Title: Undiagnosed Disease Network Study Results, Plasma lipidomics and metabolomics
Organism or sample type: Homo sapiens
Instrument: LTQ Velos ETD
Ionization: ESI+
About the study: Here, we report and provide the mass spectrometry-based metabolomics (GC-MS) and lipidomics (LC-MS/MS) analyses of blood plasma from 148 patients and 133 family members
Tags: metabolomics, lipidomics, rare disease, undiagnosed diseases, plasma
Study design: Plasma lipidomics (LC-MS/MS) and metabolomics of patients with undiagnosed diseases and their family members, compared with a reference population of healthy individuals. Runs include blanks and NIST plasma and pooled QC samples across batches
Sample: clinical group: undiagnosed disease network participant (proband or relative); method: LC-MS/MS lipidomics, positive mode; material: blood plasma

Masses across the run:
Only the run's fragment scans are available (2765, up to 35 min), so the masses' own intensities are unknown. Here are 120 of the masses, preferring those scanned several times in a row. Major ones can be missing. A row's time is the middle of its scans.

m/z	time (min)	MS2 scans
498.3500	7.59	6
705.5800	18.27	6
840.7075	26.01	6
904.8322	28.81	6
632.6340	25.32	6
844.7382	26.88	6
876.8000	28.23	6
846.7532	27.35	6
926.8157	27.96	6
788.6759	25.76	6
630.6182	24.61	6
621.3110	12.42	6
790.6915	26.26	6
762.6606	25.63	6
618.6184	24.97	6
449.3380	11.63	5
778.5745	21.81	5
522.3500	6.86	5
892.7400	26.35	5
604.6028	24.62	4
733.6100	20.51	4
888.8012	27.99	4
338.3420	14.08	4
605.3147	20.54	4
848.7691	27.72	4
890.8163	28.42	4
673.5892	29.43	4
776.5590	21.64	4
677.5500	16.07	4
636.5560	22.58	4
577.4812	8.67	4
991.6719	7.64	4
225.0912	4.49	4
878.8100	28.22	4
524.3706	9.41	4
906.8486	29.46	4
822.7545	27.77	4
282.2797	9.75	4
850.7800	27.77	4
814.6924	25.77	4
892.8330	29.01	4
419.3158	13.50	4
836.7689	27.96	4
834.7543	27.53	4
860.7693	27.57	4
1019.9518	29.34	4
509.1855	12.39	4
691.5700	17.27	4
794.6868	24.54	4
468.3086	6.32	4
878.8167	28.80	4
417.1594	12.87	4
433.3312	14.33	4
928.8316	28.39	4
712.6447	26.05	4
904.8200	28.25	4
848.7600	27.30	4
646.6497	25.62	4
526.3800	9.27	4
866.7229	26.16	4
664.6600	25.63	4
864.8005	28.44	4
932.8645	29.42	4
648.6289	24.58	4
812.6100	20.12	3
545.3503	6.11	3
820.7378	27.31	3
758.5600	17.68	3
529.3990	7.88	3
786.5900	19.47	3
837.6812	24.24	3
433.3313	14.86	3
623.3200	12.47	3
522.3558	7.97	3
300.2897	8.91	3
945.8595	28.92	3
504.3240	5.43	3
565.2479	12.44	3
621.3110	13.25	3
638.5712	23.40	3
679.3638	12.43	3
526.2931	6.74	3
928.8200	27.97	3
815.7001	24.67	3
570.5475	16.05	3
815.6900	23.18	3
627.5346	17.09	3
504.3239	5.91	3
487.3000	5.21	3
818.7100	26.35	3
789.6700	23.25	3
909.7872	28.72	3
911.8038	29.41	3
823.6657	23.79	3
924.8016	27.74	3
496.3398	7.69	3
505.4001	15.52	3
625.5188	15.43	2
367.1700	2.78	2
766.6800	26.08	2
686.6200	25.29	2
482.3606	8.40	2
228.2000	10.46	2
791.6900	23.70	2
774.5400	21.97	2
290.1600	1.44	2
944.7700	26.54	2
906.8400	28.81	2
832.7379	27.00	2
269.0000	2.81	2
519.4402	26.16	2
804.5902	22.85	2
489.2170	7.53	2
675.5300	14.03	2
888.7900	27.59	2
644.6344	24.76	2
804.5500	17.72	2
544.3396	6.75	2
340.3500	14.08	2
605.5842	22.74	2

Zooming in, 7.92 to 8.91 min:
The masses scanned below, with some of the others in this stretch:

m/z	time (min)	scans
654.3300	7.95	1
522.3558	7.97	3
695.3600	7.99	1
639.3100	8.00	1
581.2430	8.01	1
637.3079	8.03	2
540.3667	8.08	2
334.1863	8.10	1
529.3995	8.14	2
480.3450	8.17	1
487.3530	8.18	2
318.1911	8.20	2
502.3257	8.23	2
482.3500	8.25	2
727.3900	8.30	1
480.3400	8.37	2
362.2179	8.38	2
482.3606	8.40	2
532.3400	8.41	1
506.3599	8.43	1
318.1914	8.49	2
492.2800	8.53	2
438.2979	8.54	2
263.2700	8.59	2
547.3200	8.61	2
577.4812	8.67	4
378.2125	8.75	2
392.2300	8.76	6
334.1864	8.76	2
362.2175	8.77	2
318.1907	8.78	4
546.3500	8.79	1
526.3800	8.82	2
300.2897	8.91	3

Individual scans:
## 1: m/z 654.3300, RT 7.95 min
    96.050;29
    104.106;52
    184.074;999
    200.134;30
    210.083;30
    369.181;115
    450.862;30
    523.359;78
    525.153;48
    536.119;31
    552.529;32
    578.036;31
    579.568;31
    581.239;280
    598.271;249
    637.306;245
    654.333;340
Best ion formula, uncertain: C33H54NO8P2+. A better scan would help confirm this.
Fragment ions:
  184.074: C5H15NO4P+
  369.181: C19H30O5P+
  598.271: C29H46NO8P2+
  637.306: C33H51O8P2+
  654.333: precursor

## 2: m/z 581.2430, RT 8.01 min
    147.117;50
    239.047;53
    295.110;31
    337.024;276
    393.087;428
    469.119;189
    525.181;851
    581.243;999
Mass differences fit C4H8 to 525.181. By mass alone: 147.117 C11H15+. Tentative formulas, best first: C29H43O8P2+ 0.14. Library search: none.

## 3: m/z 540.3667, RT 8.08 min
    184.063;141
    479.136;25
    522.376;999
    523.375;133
Composition C26H55NO8P+; not identified further. A better scan would help confirm this. Some main peaks are unassigned, so the spectrum may be mixed.

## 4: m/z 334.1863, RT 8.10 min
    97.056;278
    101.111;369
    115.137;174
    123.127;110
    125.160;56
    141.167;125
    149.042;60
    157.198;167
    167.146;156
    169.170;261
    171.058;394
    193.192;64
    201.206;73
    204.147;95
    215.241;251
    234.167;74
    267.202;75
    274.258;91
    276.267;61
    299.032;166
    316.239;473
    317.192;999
Best ion formula, uncertain: C15H28NO7+. A better scan would help confirm this.

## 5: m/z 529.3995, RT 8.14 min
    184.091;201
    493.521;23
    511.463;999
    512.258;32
Best ion formula, uncertain: C32H53N2O4+. A better scan would help confirm this. Some main peaks are unassigned, so the spectrum may be mixed.

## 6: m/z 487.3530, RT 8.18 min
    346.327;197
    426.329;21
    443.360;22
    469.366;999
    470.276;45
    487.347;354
Best ion formula, uncertain: C29H47N2O4+. A better scan would help confirm this. Some main peaks are unassigned, so the spectrum may be mixed.

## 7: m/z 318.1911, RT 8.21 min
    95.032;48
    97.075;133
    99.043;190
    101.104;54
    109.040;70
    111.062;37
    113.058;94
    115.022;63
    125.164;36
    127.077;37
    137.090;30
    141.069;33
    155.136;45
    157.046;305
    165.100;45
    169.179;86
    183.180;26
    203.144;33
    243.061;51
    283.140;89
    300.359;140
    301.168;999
Composition C15H28NO6+; not identified further. A better scan would help confirm this.

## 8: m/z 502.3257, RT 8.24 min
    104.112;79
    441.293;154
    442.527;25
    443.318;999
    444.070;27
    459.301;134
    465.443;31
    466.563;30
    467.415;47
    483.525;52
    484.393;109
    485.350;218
Likely the lipid LPC O-16:1 (C24H50NO6P, [M+Na]+). A better scan would help confirm this.

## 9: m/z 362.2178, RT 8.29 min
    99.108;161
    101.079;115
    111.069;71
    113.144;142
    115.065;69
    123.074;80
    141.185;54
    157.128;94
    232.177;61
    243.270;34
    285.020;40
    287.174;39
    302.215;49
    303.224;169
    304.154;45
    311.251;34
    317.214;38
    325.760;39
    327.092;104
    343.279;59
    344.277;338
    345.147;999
Best ion formula, uncertain: C17H32NO7+. A better scan would help confirm this.

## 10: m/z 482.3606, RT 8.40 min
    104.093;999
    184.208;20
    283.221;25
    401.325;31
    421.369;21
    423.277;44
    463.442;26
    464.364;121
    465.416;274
Composition C24H53NO6P+; not identified further. A better scan would help confirm this.

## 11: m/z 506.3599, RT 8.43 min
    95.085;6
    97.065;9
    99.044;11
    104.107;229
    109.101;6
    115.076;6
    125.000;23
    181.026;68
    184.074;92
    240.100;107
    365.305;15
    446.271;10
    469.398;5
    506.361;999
C26H53NO6P+; most likely C26H52NO6P as [M+H]+. No structure assigned.
Fragment ions:
  99.044: C5H7O2+
  104.107: C5H14NO+
  125.000: C2H6O4P+
  181.026: C5H10O5P+
  184.074: C5H15NO4P+
  240.100: C8H19NO5P+
  365.305: C23H41O3+
  506.361: precursor

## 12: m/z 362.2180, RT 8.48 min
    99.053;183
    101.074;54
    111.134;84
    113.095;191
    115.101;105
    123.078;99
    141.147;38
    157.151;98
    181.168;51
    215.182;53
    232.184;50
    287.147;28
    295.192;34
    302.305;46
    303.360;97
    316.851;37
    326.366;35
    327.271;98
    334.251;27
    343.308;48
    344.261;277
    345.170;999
Best ion formula, uncertain: C17H32NO7+. A better scan would help confirm this.

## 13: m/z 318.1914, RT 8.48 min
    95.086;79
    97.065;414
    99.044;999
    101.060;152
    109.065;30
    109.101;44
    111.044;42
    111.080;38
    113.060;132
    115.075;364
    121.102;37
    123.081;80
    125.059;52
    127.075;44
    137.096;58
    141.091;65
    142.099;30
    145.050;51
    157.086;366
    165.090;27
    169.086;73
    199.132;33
C15H28NO6+; most likely C15H24O6 as [M+NH4]+. No structure assigned.
Candidates for C15H24O6 [M+NH4]+, with the chance of each:
  CC=COC1C(C2COC(C)(C)O2)OC2OC(C)(C)OC21 (0.11)
  other (0.89)
Fragment ions:
  95.086: C7H11+
  97.065: C6H9O+
  99.044: C5H7O2+
  101.060: C5H9O2+
  109.101: C8H13+
  111.044: C6H7O2+
  113.060: C6H9O2+
  115.075: C6H11O2+
  123.081: C8H11O+
  125.059: C7H9O2+
  127.075: C7H11O2+
  137.096: C9H13O+
  141.091: C8H13O2+
  145.050: C6H9O4+
  157.086: C8H13O3+
  169.086: C9H13O3+

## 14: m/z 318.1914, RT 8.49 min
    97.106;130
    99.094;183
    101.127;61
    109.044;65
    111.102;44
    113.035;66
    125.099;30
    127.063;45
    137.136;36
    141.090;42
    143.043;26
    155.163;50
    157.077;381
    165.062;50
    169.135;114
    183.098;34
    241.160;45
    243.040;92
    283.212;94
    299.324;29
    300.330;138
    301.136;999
Composition C15H28NO6+; not identified further. A better scan would help confirm this. Some main peaks are unassigned, so the spectrum may be mixed.

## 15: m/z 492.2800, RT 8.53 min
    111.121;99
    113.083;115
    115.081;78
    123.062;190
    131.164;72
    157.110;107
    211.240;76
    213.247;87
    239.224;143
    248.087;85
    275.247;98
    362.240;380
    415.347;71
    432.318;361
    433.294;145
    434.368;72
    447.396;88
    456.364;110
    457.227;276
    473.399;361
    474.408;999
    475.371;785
Composition C23H42NO10+; not identified further. A better scan would help confirm this.

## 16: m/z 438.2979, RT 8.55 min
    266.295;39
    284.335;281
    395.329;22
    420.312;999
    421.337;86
Composition C21H45NO6P+; not identified further. A better scan would help confirm this. Some main peaks are unassigned, so the spectrum may be mixed.

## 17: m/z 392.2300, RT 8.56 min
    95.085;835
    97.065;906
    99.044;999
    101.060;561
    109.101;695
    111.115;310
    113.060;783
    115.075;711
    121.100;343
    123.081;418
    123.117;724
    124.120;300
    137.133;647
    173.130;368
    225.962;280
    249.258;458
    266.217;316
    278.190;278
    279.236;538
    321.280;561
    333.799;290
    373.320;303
By mass alone: 137.133 C10H17+, 123.117 C9H15+, 123.081 C8H11O+, 115.075 C6H11O2+, 113.060 C6H9O2+, 109.101 C8H13+, 101.060 C5H9O2+, 97.065 C6H9O+, 95.085 C7H11+. No formula scored well. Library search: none.

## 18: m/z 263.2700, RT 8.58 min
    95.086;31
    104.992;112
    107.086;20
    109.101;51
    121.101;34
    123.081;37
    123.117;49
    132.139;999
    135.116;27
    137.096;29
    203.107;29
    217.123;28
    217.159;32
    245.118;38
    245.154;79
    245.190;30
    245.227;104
Best ion formula, uncertain: C14H35N2O2+.
Fragment ions:
  109.101: C8H13+
  123.117: C9H15+
  132.139: C7H18NO+

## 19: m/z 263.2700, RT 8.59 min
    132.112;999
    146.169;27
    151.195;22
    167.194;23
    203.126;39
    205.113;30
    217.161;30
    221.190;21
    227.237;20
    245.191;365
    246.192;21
Best ion formula, uncertain: C14H35N2O2+. A better scan would help confirm this. Some main peaks are unassigned, so the spectrum may be mixed.

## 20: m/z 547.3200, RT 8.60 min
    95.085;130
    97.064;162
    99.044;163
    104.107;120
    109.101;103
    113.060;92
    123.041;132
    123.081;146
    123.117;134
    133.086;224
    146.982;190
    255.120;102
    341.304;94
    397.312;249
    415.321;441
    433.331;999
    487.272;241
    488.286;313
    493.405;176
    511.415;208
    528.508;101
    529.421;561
By mass alone: 133.086 C6H13O3+, 123.117 C9H15+, 123.081 C8H11O+, 113.060 C6H9O2+, 109.101 C8H13+, 104.107 C5H14NO+, 95.085 C7H11+. Possible markers: 133.086 (polyethylene glycol unit). No formula scored well. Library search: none.

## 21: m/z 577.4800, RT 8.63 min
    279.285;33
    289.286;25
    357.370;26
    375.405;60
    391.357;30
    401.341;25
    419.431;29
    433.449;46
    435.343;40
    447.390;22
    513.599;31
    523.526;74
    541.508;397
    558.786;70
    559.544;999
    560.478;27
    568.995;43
Composition C36H65O5+; not identified further. A better scan would help confirm this. Some main peaks are unassigned, so the spectrum may be mixed.

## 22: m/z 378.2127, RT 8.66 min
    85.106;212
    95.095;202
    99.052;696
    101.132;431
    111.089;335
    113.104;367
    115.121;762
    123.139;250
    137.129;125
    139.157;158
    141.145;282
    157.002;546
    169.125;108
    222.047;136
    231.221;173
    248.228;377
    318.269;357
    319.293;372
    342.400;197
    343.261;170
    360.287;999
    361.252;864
By mass alone: 101.132 C7H17+. No formula scored well. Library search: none.

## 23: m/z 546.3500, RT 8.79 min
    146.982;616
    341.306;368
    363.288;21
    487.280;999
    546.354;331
Likely the lipid LPC 18:0 (C26H54NO7P, [M+Na]+).
Fragment ions:
  146.982: C2H5NaO4P+
  341.306: C21H41O3+
  487.280: C23H45NaO7P+
  546.354: precursor

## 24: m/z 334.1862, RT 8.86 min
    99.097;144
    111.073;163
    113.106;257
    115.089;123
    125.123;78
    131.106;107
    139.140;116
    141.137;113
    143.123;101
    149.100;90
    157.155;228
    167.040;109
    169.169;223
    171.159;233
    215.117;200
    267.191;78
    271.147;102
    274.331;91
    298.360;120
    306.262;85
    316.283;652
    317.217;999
Composition C15H28NO7+; not identified further. A better scan would help confirm this.

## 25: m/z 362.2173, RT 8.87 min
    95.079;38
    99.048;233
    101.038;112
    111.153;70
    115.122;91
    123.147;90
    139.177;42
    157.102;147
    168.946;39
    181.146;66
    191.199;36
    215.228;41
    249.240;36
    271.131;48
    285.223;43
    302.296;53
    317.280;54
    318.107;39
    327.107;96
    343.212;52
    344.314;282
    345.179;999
Composition C17H32NO7+; not identified further. A better scan would help confirm this.

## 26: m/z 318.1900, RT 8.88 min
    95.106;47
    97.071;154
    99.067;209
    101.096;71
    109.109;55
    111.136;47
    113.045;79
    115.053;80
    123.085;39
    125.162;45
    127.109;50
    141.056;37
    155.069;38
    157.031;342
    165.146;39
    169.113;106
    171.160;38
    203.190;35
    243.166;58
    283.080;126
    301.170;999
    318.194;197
Composition C15H28NO6+; not identified further. A better scan would help confirm this. Some main peaks are unassigned, so the spectrum may be mixed.

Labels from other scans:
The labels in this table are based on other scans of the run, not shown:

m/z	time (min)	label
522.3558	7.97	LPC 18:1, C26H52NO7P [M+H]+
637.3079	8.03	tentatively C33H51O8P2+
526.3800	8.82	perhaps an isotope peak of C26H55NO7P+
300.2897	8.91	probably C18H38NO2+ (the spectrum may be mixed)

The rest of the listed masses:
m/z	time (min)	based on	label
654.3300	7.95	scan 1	tentatively C33H54NO8P2+
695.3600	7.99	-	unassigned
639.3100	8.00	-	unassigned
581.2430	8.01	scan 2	unassigned
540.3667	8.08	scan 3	probably C26H55NO8P+ (the spectrum may be mixed)
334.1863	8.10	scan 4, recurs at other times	tentatively C15H28NO7+ (perhaps background, or a peak's tail)
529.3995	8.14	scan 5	tentatively C32H53N2O4+ (the spectrum may be mixed)
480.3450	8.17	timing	probably [M+H]+ of the molecule that gives 502.3257 (likely LPC O-16:1)
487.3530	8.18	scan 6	tentatively C29H47N2O4+ (the spectrum may be mixed)
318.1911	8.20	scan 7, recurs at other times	probably C15H28NO6+ (perhaps background, or a peak's tail)
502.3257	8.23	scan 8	likely LPC O-16:1, C24H50NO6P [M+Na]+
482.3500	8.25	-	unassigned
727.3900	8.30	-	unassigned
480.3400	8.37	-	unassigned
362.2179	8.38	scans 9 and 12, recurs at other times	tentatively C17H32NO7+ (perhaps background, or a peak's tail)
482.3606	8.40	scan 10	probably C24H53NO6P+
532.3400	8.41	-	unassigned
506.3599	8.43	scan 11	probably C26H52NO6P [M+H]+
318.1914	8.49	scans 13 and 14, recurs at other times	probably C15H24O6 [M+NH4]+ (perhaps background, or a peak's tail)
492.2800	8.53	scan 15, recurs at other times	probably C23H42NO10+ (perhaps background, or a peak's tail)
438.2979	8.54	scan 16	probably C21H45NO6P+ (the spectrum may be mixed)
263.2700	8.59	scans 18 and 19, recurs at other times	tentatively C14H35N2O2+ (perhaps background, or a peak's tail)
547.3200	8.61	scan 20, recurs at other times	unassigned (perhaps background, or a peak's tail)
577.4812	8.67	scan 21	probably C36H65O5+ (the spectrum may be mixed)
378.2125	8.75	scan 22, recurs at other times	unassigned (perhaps background, or a peak's tail)
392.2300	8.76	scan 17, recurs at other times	unassigned (perhaps background, or a peak's tail)
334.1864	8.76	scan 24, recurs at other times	probably C15H28NO7+ (perhaps background, or a peak's tail)
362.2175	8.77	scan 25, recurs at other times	probably C17H32NO7+ (perhaps background, or a peak's tail)
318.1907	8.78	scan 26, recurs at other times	probably C15H28NO6+ (the spectrum may be mixed) (perhaps background, or a peak's tail)
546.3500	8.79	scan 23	likely LPC 18:0, C26H54NO7P [M+Na]+

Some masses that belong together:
- At 8.23 min, 2 masses probably come from one molecule, likely LPC O-16:1 (C24H50NO6P): 502.3257 [M+Na]+ and 480.3450 [M+H]+.